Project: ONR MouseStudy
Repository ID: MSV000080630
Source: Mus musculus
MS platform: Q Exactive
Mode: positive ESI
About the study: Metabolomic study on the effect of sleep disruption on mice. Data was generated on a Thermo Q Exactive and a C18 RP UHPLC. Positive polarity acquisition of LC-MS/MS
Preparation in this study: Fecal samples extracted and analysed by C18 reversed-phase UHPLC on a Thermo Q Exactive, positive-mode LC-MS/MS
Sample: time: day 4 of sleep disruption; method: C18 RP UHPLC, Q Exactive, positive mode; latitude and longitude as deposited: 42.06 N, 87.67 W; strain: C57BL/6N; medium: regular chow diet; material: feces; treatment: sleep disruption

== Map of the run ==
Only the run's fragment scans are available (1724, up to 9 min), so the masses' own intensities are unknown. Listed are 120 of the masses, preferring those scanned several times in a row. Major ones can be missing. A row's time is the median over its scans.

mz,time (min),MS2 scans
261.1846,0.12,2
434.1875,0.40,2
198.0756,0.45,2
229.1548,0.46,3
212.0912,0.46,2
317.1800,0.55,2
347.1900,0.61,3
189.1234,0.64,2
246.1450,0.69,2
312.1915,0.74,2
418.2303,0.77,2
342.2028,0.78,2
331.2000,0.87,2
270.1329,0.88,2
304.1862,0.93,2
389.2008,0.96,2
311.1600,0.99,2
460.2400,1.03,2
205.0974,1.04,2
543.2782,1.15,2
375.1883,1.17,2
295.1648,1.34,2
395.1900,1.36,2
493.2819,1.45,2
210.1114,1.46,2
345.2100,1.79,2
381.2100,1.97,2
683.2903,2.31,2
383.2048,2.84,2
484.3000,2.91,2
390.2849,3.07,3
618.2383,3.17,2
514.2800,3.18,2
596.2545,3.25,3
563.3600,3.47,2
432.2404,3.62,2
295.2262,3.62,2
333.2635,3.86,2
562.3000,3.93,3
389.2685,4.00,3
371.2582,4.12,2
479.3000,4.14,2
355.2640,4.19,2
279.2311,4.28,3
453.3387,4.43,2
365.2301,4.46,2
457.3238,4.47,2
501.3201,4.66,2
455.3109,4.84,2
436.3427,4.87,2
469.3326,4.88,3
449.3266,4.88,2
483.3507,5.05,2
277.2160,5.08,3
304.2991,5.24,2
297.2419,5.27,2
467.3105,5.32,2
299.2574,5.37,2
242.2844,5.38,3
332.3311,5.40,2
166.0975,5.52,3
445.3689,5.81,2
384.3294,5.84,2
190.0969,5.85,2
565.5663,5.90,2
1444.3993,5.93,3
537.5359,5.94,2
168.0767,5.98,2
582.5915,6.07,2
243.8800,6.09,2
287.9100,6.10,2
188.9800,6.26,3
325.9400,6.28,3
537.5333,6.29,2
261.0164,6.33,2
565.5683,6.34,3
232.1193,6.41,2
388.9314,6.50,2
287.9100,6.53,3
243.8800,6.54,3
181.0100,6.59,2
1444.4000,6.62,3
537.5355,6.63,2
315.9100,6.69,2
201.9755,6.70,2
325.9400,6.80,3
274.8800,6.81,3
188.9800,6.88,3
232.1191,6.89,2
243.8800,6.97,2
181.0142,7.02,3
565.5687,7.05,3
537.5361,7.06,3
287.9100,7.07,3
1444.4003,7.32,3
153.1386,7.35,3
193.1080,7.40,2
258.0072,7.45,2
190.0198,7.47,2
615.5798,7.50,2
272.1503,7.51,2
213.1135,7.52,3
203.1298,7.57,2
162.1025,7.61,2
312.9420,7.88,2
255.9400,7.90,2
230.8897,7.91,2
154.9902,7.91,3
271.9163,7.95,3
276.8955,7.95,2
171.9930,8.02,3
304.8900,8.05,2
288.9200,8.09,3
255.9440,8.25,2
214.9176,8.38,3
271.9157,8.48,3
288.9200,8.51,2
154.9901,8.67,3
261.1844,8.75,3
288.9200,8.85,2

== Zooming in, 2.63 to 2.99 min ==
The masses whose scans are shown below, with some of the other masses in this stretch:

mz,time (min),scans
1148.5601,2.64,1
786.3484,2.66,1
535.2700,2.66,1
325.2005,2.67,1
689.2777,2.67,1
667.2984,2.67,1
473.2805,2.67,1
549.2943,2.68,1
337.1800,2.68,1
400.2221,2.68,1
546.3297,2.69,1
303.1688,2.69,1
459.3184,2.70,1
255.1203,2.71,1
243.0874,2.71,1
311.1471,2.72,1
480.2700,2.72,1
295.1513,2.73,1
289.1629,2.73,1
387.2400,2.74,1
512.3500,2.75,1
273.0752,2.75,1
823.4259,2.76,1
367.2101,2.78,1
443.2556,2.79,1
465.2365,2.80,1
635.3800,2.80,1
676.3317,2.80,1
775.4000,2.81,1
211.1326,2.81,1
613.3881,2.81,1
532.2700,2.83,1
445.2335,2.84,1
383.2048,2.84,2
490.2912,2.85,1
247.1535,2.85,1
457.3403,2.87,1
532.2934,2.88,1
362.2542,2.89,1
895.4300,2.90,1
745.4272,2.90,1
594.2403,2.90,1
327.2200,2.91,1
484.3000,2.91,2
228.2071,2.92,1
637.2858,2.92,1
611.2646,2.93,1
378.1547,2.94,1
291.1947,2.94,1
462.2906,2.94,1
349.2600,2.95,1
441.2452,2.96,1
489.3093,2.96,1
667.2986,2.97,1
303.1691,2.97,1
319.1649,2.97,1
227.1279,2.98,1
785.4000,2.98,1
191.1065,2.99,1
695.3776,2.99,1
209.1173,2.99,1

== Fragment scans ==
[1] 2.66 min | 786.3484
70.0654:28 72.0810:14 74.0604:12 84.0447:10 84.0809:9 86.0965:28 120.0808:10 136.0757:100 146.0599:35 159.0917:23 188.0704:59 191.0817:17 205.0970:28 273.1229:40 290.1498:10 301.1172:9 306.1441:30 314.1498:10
Low-mass fragments fit 120.0808 C8H10N+, 86.0965 C5H12N+, 84.0809 C5H10N+, 84.0447 C4H6NO+, 74.0604 C3H8NO+, 72.0810 C4H10N+, 70.0654 C4H8N+. Possible markers: 86.0965 (leucine or isoleucine immonium), 70.0654 (proline immonium).

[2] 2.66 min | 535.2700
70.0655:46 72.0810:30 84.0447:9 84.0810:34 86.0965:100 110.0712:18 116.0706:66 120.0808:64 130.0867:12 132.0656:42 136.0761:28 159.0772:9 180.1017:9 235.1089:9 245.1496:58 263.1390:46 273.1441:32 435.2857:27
Low-mass fragments fit 132.0656 C5H10NO3+, 120.0808 C8H10N+, 116.0706 C5H10NO2+, 86.0965 C5H12N+, 84.0810 C5H10N+, 84.0447 C4H6NO+, 72.0810 C4H10N+, 70.0655 C4H8N+. Possible markers: 120.0808 (phenylalanine immonium), 86.0965 (leucine or isoleucine immonium), 84.0810 (lysine or pipecolate immonium).

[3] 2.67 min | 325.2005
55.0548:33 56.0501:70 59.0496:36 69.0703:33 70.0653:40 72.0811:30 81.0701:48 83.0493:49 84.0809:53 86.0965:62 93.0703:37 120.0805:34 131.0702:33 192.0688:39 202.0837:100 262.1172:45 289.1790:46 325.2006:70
Mass differences fit 2 H2O to 289.1790. Low-mass fragments fit 120.0805 C8H10N+, 93.0703 C7H9+, 86.0965 C5H12N+, 84.0809 C5H10N+, 81.0701 C6H9+, 72.0811 C4H10N+, 70.0653 C4H8N+, 69.0703 C5H9+, 59.0496 C3H7O+, 56.0501 C3H6N+, 55.0548 C4H7+. Possible markers: 120.0805 (phenylalanine immonium), 86.0965 (leucine or isoleucine immonium), 84.0809 (lysine or pipecolate immonium).

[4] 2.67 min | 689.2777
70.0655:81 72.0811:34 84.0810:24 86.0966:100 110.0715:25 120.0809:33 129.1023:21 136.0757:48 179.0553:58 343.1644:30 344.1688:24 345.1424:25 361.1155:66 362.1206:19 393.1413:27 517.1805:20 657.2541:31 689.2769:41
Tentative composition C34H42N4NaO10+. Confidence 0.52.
Annotated peaks:
70.0655 C4H8N+
72.0811 C4H10N+
84.0810 C5H10N+
86.0966 C5H12N+
110.0715 C5H8N3+
120.0809 C8H10N+
129.1023 C6H13N2O+
136.0757 C8H10NO+
657.2541 C33H38N4NaO9+ loss of CH4O
689.2769 C34H42N4NaO10+ precursor

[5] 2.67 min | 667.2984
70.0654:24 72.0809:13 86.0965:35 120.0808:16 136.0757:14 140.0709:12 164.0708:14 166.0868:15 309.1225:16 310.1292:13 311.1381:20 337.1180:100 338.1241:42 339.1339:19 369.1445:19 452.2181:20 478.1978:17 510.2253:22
Tentative composition C34H43N4O10+. Confidence 0.72.
Annotated peaks:
70.0654 C4H8N+
72.0809 C4H10N+
86.0965 C5H12N+
120.0808 C8H10N+
136.0757 C8H10NO+
140.0709 C7H10NO2+
164.0708 C9H10NO2+
166.0868 C9H12NO2+
309.1225 C18H17N2O3+
310.1292 C15H20NO6+
311.1381 C18H19N2O3+
337.1180 C19H17N2O4+
339.1339 C19H19N2O4+
369.1445 C20H21N2O5+
452.2181 C25H30N3O5+
478.1978 C26H28N3O6+

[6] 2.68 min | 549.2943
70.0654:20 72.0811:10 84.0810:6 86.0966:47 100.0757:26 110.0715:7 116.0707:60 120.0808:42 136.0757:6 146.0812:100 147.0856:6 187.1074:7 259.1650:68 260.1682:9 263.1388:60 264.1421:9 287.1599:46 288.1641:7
Likely formula C27H40N4O8 ([M+H]+, ion C27H41N4O8+). Confidence 0.72.
Annotated peaks:
70.0654 C4H8N+
72.0811 C4H10N+
84.0810 C5H10N+
86.0966 C5H12N+
100.0757 C5H10NO+
110.0715 C5H8N3+
116.0707 C5H10NO2+
120.0808 C8H10N+
136.0757 C8H10NO+
146.0812 C6H12NO3+
187.1074 C8H15N2O3+
259.1650 C12H23N2O4+
263.1388 C14H19N2O3+
287.1599 C13H23N2O5+

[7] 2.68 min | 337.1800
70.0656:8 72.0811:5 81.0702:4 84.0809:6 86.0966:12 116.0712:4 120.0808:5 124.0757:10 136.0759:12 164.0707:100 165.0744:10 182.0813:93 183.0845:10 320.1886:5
Low-mass fragments fit 86.0966 C5H12N+, 84.0809 C5H10N+, 72.0811 C4H10N+, 70.0656 C4H8N+. Formula candidates: C14H29N2O5S+, score 0.40.

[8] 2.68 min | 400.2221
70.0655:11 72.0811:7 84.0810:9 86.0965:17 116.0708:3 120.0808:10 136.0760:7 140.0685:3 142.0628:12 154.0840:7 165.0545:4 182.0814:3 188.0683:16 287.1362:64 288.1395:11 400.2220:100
Tentative composition C20H31N3NaO4+. Another ion of the same compound would help confirm this. Confidence 0.69.
Annotated peaks:
70.0655 C4H8N+
72.0811 C4H10N+
84.0810 C5H10N+
86.0965 C5H12N+
116.0708 C5H10NO2+
120.0808 C8H10N+
136.0760 C8H10NO+
140.0685 C5H11NNaO2+
142.0628 C8H9NNa+
154.0840 C6H13NNaO2+
165.0545 C9H9O3+
182.0814 C9H12NO3+
188.0683 C9H11NNaO2+
287.1362 C14H20N2NaO3+
400.2220 C20H31N3NaO4+ precursor

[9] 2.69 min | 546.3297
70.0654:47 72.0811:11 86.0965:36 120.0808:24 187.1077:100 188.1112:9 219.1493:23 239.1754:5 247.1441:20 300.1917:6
Likely formula C28H43N5O6 ([M+H]+, ion C28H44N5O6+). Confidence 0.88. Likely class: Polypeptides.
Annotated peaks:
70.0654 C4H8N+
72.0811 C4H10N+
86.0965 C5H12N+
120.0808 C8H10N+
187.1077 C8H15N2O3+
219.1493 C13H19N2O+
239.1754 C13H23N2O2+
247.1441 C14H19N2O2+
300.1917 C14H26N3O4+

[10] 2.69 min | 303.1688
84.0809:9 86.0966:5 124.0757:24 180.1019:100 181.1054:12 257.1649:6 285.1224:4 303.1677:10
Tentative composition C17H23N2O3+. Confidence 0.53.
Annotated peaks:
84.0809 C5H10N+
86.0966 C5H12N+
124.0757 C7H10NO+
180.1019 C10H14NO2+
257.1649 C16H21N2O+ loss of CH2O2
303.1677 C17H23N2O3+ precursor

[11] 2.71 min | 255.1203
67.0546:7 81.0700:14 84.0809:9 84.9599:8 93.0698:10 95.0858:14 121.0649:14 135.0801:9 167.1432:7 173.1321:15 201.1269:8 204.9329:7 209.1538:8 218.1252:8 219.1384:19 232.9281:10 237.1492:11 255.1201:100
Low-mass fragments fit 95.0858 C7H11+, 93.0698 C7H9+, 84.0809 C5H10N+, 81.0700 C6H9+, 67.0546 C5H7+. Possible markers: 84.0809 (lysine or pipecolate immonium).

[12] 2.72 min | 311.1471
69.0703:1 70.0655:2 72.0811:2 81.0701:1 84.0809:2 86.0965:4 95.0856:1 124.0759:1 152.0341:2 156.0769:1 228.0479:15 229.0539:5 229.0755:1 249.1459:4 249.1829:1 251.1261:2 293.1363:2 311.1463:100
Mass differences fit H2O to 293.1363, C2H4O2 to 251.1261. Low-mass fragments fit 95.0856 C7H11+, 86.0965 C5H12N+, 84.0809 C5H10N+, 81.0701 C6H9+, 72.0811 C4H10N+, 70.0655 C4H8N+, 69.0703 C5H9+. Possible markers: 86.0965 (leucine or isoleucine immonium), 84.0809 (lysine or pipecolate immonium).

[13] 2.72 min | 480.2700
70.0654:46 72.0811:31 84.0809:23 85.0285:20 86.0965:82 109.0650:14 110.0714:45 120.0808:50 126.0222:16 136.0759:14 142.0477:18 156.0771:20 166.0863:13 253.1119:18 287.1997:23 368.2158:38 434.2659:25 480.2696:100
Mass differences fit CH2O2 to 434.2659. Low-mass fragments fit 120.0808 C8H10N+, 86.0965 C5H12N+, 85.0285 C4H5O2+, 84.0809 C5H10N+, 72.0811 C4H10N+, 70.0654 C4H8N+. Possible markers: 120.0808 (phenylalanine immonium), 86.0965 (leucine or isoleucine immonium), 84.0809 (lysine or pipecolate immonium). Formula candidates: C24H38N3O7+, score 0.31.

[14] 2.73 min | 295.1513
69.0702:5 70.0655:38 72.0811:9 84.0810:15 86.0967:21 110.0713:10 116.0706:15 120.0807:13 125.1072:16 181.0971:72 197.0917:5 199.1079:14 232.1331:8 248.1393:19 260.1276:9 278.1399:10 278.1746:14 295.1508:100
Tentative composition C11H23N2O7+. This spectrum alone may not be enough to confirm it. Confidence 0.72.
Annotated peaks:
69.0702 C5H9+
70.0655 C4H8N+
72.0811 C4H10N+
84.0810 C5H10N+
86.0967 C5H12N+
116.0706 C5H10NO2+
120.0807 C8H10N+
125.1072 C7H13N2+
181.0971 C9H13N2O2+
197.0917 C9H13N2O3+
199.1079 C9H15N2O3+
295.1508 C11H23N2O7+ precursor

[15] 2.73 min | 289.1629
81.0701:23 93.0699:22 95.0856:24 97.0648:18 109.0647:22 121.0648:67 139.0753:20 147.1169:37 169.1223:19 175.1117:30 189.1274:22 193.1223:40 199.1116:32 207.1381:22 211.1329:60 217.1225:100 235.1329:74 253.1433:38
Mass differences fit 2 H2O to 253.1433, 3 H2O to 235.1329. Low-mass fragments fit 147.1169 C11H15+, 95.0856 C7H11+, 93.0699 C7H9+, 81.0701 C6H9+.

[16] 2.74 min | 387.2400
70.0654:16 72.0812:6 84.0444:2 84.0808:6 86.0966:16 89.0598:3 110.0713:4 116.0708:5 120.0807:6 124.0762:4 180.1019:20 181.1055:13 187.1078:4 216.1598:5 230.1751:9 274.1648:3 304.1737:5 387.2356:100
Low-mass fragments fit 120.0807 C8H10N+, 116.0708 C5H10NO2+, 89.0598 C4H9O2+, 86.0966 C5H12N+, 84.0808 C5H10N+, 84.0444 C4H6NO+, 72.0812 C4H10N+, 70.0654 C4H8N+. Possible markers: 120.0807 (phenylalanine immonium), 86.0966 (leucine or isoleucine immonium), 84.0808 (lysine or pipecolate immonium).

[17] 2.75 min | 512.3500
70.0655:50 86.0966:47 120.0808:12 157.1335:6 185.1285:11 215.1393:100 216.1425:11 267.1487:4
Low-mass fragments fit 120.0808 C8H10N+, 86.0966 C5H12N+, 70.0655 C4H8N+. Possible markers: 70.0655 (proline immonium).

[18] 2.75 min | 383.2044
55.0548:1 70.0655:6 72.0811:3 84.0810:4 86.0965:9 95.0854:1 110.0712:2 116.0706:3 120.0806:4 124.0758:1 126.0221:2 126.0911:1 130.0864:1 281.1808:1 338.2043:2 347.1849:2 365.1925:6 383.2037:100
Mass differences fit H2O to 365.1925, 2 H2O to 347.1849. Low-mass fragments fit 120.0806 C8H10N+, 116.0706 C5H10NO2+, 95.0854 C7H11+, 86.0965 C5H12N+, 84.0810 C5H10N+, 72.0811 C4H10N+, 70.0655 C4H8N+, 55.0548 C4H7+. Possible markers: 120.0806 (phenylalanine immonium), 86.0965 (leucine or isoleucine immonium), 84.0810 (lysine or pipecolate immonium).

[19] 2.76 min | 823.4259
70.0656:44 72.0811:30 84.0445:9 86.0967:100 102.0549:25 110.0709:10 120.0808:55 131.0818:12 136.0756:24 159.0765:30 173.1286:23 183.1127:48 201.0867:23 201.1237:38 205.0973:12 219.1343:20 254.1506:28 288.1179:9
Tentative composition C37H59N8O13+. Confidence 0.78.
Annotated peaks:
70.0656 C4H8N+
72.0811 C4H10N+
84.0445 C4H6NO+
86.0967 C5H12N+
102.0549 C4H8NO2+
110.0709 C5H8N3+
120.0808 C8H10N+
131.0818 C5H11N2O2+
136.0756 C8H10NO+
159.0765 C6H11N2O3+
173.1286 C8H17N2O2+
183.1127 C9H15N2O2+
201.0867 C8H13N2O4+
201.1237 C9H17N2O3+
205.0973 C11H13N2O2+
254.1506 C12H20N3O3+

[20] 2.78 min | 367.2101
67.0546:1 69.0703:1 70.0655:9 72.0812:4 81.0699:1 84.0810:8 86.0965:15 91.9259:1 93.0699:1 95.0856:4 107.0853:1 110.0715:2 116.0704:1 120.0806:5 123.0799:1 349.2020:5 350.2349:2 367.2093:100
Low-mass fragments fit 120.0806 C8H10N+, 116.0704 C5H10NO2+, 107.0853 C8H11+, 95.0856 C7H11+, 93.0699 C7H9+, 86.0965 C5H12N+, 84.0810 C5H10N+, 81.0699 C6H9+, 72.0812 C4H10N+, 70.0655 C4H8N+, 69.0703 C5H9+, 67.0546 C5H7+. Possible markers: 120.0806 (phenylalanine immonium), 86.0965 (leucine or isoleucine immonium), 84.0810 (lysine or pipecolate immonium).

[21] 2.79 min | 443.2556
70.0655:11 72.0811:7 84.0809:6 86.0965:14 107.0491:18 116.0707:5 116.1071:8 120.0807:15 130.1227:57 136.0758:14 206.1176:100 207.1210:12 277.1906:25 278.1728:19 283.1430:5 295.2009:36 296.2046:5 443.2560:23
Likely formula C25H34N2O5 ([M+H]+, ion C25H35N2O5+). Confidence 0.80.
Ranked candidates for C25H34N2O5 [M+H]+:
0.18 O=C(CCc1ccc(O)cc1)NCCCN(CCCCO)C(=O)CCc1ccc(O)cc1 (in silico)
0.82 none of these
Annotated peaks:
70.0655 C4H8N+
72.0811 C4H10N+
84.0809 C5H10N+
86.0965 C5H12N+
107.0491 C7H7O+
116.0707 C5H10NO2+
116.1071 C6H14NO+
120.0807 C8H10N+
130.1227 C7H16NO+
136.0758 C8H10NO+
206.1176 C12H16NO2+
277.1906 C16H25N2O2+
283.1430 C17H19N2O2+
295.2009 C16H27N2O3+
443.2560 C25H35N2O5+ precursor

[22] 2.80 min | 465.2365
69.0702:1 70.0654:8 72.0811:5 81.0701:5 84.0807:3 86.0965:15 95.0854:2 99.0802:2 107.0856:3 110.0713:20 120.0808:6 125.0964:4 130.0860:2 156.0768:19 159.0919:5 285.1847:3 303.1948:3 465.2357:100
Comes out with scan 21, and the two masses fit one molecule, C25H34N2O5, as [M+H]+ there and [M+Na]+ here. The ion is then C25H34N2NaO5+.
Annotated peaks:
69.0702 C5H9+
70.0654 C4H8N+
72.0811 C4H10N+
81.0701 C6H9+
84.0807 C5H10N+
86.0965 C5H12N+
95.0854 C7H11+
99.0802 C6H11O+
107.0856 C8H11+
120.0808 C8H10N+
125.0964 C8H13O+
130.0860 C6H12NO2+
159.0919 C10H11N2+
465.2357 C25H34N2NaO5+ precursor

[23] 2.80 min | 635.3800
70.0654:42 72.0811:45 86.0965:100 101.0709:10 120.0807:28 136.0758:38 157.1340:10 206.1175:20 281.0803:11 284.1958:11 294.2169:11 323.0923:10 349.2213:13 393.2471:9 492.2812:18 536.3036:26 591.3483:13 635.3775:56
Low-mass fragments fit 120.0807 C8H10N+, 101.0709 C4H9N2O+, 86.0965 C5H12N+, 72.0811 C4H10N+, 70.0654 C4H8N+. Possible markers: 120.0807 (phenylalanine immonium), 86.0965 (leucine or isoleucine immonium), 70.0654 (proline immonium).

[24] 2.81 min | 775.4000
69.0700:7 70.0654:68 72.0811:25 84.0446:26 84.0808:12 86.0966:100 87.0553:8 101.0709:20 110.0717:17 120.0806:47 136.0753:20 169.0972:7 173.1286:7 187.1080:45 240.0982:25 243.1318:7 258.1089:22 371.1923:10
Likely formula C36H54N8O11 ([M+H]+, ion C36H55N8O11+). Confidence 0.85. Likely class: Polypeptides.
Ranked candidates for C36H54N8O11 [M+H]+:
0.11 CC(C)CC(NC(=O)C(CCC(=O)O)NC(=O)C(N)CCC(N)=O)C(=O)NC(C)C(=O)NC(Cc1ccccc1)C(=O)N1CCCC1C(=O)NC(C)C(=O)O (in silico)
0.89 none of these
Annotated peaks:
69.0700 C5H9+
70.0654 C4H8N+
72.0811 C4H10N+
84.0446 C4H6NO+
84.0808 C5H10N+
86.0966 C5H12N+
87.0553 C3H7N2O+
101.0709 C4H9N2O+
110.0717 C5H8N3+
120.0806 C8H10N+
136.0753 C8H10NO+
169.0972 C8H13N2O2+
173.1286 C8H17N2O2+
187.1080 C8H15N2O3+

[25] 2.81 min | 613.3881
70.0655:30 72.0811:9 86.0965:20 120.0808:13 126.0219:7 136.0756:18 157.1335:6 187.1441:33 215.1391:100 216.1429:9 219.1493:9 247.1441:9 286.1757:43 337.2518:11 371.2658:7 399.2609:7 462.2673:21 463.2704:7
[M+H]+ of C29H52N6O8; a weak lead is CCC(C)C(NC(=O)C(N)C(C)O)C(=O)NC(CC(C)C)C(=O)NC(C)C(=O)N1CCCC1C(=O)NC(C(=O)O)C(C)C or something close to it. Confidence 0.52.
Annotated peaks:
70.0655 C4H8N+
72.0811 C4H10N+
86.0965 C5H12N+
120.0808 C8H10N+
136.0756 C8H10NO+
157.1335 C8H17N2O+
187.1441 C9H19N2O2+
215.1391 C10H19N2O3+
219.1493 C13H19N2O+
247.1441 C14H19N2O2+
286.1757 C13H24N3O4+
337.2518 C24H33O+
371.2658 C18H35N4O4+
399.2609 C19H35N4O5+
462.2673 C20H38N4O8+•

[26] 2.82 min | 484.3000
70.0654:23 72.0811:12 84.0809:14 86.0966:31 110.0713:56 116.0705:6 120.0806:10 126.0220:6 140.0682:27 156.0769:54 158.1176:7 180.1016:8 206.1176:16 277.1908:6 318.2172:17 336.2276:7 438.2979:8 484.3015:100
Likely formula C24H41N3O7 ([M+H]+, ion C24H42N3O7+). Confidence 0.75. Likely class: Carboxylic acids and derivatives. A better scan would help confirm this.
Annotated peaks:
70.0654 C4H8N+
72.0811 C4H10N+
84.0809 C5H10N+
86.0966 C5H12N+
110.0713 C5H8N3+
116.0705 C5H10NO2+
120.0806 C8H10N+
156.0769 C6H10N3O2+
158.1176 C8H16NO2+
180.1016 C10H14NO2+
206.1176 C12H16NO2+
277.1908 C16H25N2O2+
318.2172 C18H28N3O2+
336.2276 C18H30N3O3+
438.2979 C23H40N3O5+ loss of CH2O2
484.3015 C24H42N3O7+ precursor

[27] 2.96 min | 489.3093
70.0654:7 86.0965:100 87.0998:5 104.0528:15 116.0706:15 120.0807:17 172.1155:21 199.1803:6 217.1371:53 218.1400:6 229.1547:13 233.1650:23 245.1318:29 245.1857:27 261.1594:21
Likely formula C26H40N4O5 ([M+H]+, ion C26H41N4O5+). Confidence 0.89. Likely class: Polypeptides. A better scan would help confirm this.
Ranked candidates for C26H40N4O5 [M+H]+:
0.07 CCC(C)C(N)C(=O)NC(Cc1ccccc1)C(=O)NC(C(=O)N1CCCC1C(=O)O)C(C)CC (in silico)
0.03 CCC(C)C(N)C(=O)NC(Cc1ccccc1)C(=O)NC(CC(C)C)C(=O)N1CCCC1C(=O)O (in silico)
0.90 none of these
Annotated peaks:
70.0654 C4H8N+
86.0965 C5H12N+
116.0706 C5H10NO2+
120.0807 C8H10N+
199.1803 C11H23N2O+
229.1547 C11H21N2O3+
233.1650 C14H21N2O+
245.1318 C19H17+
245.1857 C12H25N2O3+
261.1594 C15H21N2O2+

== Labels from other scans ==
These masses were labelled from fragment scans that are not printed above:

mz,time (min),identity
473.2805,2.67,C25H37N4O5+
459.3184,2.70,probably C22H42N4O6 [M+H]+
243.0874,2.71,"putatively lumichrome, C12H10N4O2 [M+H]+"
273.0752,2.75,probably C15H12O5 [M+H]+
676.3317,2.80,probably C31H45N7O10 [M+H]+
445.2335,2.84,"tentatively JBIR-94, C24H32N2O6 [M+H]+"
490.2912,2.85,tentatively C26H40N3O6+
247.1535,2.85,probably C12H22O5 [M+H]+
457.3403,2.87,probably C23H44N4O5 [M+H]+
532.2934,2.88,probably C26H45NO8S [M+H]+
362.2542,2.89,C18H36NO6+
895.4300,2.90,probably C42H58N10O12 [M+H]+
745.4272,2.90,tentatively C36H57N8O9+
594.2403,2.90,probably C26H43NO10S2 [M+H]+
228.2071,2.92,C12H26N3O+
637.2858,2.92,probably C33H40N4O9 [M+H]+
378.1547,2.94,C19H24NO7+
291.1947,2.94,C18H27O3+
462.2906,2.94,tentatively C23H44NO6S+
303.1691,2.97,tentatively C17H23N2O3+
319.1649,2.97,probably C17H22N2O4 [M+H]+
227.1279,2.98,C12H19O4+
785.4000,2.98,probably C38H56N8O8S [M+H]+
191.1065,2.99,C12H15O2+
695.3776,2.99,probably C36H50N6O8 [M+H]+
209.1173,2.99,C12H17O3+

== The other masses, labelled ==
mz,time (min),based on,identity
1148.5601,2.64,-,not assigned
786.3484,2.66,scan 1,not assigned
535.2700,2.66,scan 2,not assigned
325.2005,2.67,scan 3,not assigned
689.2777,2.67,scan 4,tentatively C34H42N4NaO10+
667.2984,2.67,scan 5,tentatively C34H43N4O10+
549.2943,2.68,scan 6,probably C27H40N4O8 [M+H]+
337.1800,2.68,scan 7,not assigned
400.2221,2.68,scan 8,tentatively C20H31N3NaO4+
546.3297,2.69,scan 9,probably C28H43N5O6 [M+H]+
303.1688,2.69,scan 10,tentatively C17H23N2O3+
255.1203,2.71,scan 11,not assigned
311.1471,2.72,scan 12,not assigned
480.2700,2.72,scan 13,not assigned
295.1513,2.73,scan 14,tentatively C11H23N2O7+
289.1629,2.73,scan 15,not assigned
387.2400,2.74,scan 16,not assigned
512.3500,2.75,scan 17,not assigned
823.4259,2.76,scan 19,tentatively C37H59N8O13+
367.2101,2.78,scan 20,not assigned
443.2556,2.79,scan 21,probably C25H34N2O5 [M+H]+
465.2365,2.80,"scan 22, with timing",probably [M+Na]+ of the molecule that gives 443.2556 (C25H34N2O5)
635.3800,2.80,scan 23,not assigned
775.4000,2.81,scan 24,probably C36H54N8O11 [M+H]+
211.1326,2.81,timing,probably [M+H-2H2O]+ of the molecule that gives 247.1535 (C12H22O5)
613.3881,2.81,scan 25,"tentatively CCC(C)C(NC(=O)C(N)C(C)O)C(=O)NC(CC(C)C)C(=O)NC(C)C(=O)N1CCCC1C(=O)NC(C(=O)O)C(C)C or an isomer, C29H52N6O8 [M+H]+"
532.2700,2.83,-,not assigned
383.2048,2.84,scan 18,not assigned
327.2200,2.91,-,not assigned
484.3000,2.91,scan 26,probably C24H41N3O7 [M+H]+
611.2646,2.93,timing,probably [M+NH4]+ of the molecule that gives 594.2403 (C26H43NO10S2)
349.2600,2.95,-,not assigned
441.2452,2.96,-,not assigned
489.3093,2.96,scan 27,probably C26H40N4O5 [M+H]+
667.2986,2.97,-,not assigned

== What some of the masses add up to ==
- At 2.79 min, 2 masses probably come from one molecule, C25H34N2O5: 443.2556 [M+H]+ and 465.2365 [M+Na]+.
- At 2.85 min, 2 masses probably come from one molecule, C12H22O5: 247.1535 [M+H]+ and 211.1326 [M+H-2H2O]+.
- At 2.90 min, 2 masses probably come from one molecule, C26H43NO10S2: 594.2403 [M+H]+ and 611.2646 [M+NH4]+.